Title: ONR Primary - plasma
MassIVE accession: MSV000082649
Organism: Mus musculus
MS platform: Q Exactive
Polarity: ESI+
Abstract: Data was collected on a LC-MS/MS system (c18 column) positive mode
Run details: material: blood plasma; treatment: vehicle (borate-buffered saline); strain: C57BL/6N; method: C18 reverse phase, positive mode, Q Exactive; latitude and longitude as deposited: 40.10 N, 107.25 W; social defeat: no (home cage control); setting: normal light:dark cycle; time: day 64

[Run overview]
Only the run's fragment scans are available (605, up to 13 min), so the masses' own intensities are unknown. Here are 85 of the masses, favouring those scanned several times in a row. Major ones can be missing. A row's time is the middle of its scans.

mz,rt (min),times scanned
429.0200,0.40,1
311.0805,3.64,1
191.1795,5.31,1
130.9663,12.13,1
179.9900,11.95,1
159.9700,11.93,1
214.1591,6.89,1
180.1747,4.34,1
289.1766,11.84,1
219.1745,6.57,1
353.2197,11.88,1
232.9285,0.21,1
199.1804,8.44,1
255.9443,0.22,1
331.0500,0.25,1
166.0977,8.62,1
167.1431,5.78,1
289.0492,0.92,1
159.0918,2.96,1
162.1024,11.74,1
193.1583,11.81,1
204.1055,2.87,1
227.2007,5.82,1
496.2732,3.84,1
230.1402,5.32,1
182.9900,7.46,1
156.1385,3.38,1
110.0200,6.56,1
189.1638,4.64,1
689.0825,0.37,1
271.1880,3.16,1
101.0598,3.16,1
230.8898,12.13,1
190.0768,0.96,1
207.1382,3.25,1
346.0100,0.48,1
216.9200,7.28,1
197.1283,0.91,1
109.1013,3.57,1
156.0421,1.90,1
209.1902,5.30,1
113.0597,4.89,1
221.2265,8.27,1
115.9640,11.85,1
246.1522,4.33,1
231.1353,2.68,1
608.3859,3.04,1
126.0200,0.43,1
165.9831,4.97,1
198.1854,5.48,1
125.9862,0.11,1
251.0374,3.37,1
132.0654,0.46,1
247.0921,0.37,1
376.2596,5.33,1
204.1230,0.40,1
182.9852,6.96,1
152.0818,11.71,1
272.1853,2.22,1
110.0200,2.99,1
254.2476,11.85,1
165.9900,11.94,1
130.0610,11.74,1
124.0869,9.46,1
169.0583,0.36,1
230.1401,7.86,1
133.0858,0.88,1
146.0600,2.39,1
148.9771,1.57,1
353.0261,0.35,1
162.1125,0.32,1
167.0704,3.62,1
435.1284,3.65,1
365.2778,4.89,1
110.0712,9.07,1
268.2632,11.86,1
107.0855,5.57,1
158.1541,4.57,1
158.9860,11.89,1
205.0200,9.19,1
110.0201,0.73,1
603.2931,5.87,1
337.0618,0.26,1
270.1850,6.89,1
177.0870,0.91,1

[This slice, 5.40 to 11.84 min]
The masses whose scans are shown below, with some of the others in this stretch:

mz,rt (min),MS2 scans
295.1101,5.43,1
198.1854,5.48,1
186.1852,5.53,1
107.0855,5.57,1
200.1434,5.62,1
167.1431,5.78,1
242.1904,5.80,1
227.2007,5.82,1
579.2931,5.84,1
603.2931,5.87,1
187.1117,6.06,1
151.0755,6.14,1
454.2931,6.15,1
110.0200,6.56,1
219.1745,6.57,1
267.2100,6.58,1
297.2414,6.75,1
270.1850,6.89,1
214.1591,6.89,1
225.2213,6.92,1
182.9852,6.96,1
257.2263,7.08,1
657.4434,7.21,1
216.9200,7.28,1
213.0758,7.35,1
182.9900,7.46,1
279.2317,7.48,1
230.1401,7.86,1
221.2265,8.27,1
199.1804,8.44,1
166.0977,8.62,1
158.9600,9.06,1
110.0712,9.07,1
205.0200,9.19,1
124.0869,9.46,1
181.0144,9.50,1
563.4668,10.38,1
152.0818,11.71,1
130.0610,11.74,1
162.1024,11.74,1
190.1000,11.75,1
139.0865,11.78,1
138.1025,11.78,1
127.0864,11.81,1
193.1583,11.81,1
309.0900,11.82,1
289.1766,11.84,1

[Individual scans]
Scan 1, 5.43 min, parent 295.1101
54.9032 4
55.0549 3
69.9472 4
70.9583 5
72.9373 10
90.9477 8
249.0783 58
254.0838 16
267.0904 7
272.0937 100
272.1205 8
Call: Likely iron adduct ion: FeC13H23N2O2+.

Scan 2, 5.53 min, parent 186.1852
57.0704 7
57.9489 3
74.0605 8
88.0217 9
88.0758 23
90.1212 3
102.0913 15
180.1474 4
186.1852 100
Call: C11H24NO+; most likely C11H23NO as [M+H]+. No structure assigned.
Candidates for C11H23NO [M+H]+, with the chance of each: undecanamide, CCCCCCCCCCC(N)=O: 47% | other: 53%

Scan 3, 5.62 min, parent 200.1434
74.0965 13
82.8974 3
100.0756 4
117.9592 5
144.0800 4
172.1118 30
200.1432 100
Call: The ion is C14H18N+.

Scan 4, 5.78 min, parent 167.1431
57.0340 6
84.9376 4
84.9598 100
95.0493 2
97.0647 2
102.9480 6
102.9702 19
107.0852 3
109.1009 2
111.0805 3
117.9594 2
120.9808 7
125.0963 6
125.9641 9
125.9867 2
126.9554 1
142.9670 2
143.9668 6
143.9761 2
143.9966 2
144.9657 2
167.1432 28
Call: Tentative composition C11H19O+. The call may need more than this one scan. Much of the strong signal is not assigned to this ion.

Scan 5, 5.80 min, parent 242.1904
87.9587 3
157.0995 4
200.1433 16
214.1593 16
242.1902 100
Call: Neutral losses: C2H4 to 214.1593, C3H6 to 200.1433. C17H24N+; most likely C17H23N as [M+H]+. No structure assigned.
Candidates for C17H23N [M+H]+, with the chance of each: C=CCC1NC2(CCCCC2)Cc2ccccc21: 16% | C=CCN1CCC2(C)c3ccccc3CC1C2C: 8% | CC=CC(=CCCC)c1cnc(C=CC)c(C)c1: 3% | other: 73%

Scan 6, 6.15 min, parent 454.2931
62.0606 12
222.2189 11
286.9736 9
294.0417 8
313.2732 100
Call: LPE 16:0, C21H44NO7P, [M+H]+; lysophosphatidylethanolamine by its class-specific fragments.

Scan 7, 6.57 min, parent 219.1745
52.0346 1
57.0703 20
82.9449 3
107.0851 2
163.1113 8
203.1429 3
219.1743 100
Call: C15H23O+; most likely C15H22O as [M+H]+. No structure assigned.
Candidates for C15H22O [M+H]+, with the chance of each: 3,5-Di-tert-butylbenzaldehyde, CC(C)(C)c1cc(C=O)cc(C(C)(C)C)c1: 13% | other: 87%

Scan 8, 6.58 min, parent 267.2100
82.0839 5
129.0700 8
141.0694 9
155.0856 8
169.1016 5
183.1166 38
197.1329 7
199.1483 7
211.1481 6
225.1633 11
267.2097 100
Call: The ion is C20H27+.
Candidates for C20H28O [M+H-H2O]+, with the chance of each: Dehydroabietal, CC(C)c1ccc2c(c1)CCC1C(C)(C=O)CCCC21C: 22% | other: 78%

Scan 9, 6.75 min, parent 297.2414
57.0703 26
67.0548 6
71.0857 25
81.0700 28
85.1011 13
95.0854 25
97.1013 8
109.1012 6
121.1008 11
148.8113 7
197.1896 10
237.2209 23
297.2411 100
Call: The ion is C18H33O3+.

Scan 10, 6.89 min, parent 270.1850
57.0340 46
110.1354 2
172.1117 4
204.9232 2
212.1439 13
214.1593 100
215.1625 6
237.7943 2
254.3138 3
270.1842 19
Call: C18H24NO+; most likely C18H23NO as [M+H]+. No structure assigned.

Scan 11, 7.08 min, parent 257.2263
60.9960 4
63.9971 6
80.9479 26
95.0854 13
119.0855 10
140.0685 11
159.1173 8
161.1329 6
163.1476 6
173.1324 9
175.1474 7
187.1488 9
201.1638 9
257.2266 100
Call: Neutral losses: C4H8 to 201.1638. Tentative composition C19H29+. The call may need more than this one scan.

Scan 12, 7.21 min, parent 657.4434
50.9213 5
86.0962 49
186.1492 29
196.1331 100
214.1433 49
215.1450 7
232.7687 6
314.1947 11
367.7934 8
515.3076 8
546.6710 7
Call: [M+NH4]+, C33H57N3O9, CC(C)C1OC(=O)C(C(C)C)N(C)C(=O)C(C(C)C)OC(=O)C(C(C)C)N(C)C(=O)C(C(C)C)OC(=O)C(C(C)C)N(C)C1=O, Enniatin B [level 2]. Compound class: Organic acids and derivatives > Peptidomimetics.

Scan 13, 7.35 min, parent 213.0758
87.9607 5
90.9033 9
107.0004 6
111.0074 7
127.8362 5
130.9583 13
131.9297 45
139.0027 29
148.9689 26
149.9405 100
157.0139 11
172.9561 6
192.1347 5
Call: Neutral losses: C4H8 to 157.0139. By mass alone: 111.0074 C5H3O3+.

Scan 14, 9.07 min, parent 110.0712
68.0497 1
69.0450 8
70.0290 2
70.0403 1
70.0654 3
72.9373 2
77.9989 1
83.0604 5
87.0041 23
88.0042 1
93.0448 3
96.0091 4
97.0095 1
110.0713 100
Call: Neutral losses: NH3 to 93.0448, HCN to 83.0604. Tentative composition C5H8N3+.

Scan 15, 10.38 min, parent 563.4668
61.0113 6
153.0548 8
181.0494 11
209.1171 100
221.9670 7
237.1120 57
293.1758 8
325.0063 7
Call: C35H63O5+; most likely C35H62O5 as [M+H]+. No structure assigned.

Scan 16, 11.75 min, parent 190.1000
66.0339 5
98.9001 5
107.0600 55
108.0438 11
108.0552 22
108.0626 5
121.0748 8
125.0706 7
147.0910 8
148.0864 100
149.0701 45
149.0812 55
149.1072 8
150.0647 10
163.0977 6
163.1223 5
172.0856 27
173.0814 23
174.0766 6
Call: Unassigned.

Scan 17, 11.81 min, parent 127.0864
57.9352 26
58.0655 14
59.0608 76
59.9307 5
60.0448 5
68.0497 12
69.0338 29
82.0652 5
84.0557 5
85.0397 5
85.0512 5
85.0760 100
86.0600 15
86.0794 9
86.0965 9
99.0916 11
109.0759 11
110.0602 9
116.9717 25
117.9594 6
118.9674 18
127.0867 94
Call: C6H11N2O+; most likely C6H10N2O as [M+H]+. No structure assigned.
Candidates for C6H10N2O [M+H]+, with the chance of each: 2,4-dimethyl-4,5-dihydro-1H-pyrimidin-6-one, CC1=NC(C)CC(=O)N1: 45% | 2-methyl-1,4,5,6-tetrahydro-1,3-diazepin-7-one, CC1=NCCCC(=O)N1: 6% | other: 49%

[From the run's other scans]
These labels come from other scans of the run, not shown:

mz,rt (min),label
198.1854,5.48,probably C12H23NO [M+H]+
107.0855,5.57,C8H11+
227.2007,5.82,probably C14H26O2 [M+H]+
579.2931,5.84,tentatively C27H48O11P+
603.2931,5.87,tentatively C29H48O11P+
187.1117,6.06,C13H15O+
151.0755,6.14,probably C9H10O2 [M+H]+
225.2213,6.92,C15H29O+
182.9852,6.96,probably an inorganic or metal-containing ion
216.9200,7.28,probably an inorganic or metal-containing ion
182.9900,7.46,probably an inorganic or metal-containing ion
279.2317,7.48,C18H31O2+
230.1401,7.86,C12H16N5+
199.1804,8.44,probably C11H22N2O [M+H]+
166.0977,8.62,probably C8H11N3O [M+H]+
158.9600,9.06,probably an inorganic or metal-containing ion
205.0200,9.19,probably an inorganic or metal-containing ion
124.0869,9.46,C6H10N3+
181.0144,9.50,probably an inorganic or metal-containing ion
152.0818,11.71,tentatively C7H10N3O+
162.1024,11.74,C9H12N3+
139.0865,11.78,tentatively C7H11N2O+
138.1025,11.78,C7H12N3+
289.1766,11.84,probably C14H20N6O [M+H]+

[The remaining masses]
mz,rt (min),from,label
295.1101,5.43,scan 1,probably an iron adduct ion
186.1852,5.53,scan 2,probably C11H23NO [M+H]+
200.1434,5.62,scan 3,C14H18N+
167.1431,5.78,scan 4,tentatively C11H19O+ (the spectrum may be mixed)
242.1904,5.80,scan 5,probably C17H23N [M+H]+
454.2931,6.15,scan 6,"LPE 16:0, C21H44NO7P [M+H]+"
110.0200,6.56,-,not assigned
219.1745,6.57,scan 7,probably C15H22O [M+H]+
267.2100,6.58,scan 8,C20H27+
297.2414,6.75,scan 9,C18H33O3+
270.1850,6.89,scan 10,probably C18H23NO [M+H]+
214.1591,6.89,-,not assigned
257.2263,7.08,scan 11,tentatively C19H29+
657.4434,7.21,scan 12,"putatively Enniatin B, C33H57N3O9 [M+NH4]+"
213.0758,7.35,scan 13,not assigned
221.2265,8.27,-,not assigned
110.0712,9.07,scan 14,tentatively C5H8N3+
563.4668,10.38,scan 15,probably C35H62O5 [M+H]+
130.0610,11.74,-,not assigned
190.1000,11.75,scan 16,not assigned
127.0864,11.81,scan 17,probably C6H10N2O [M+H]+
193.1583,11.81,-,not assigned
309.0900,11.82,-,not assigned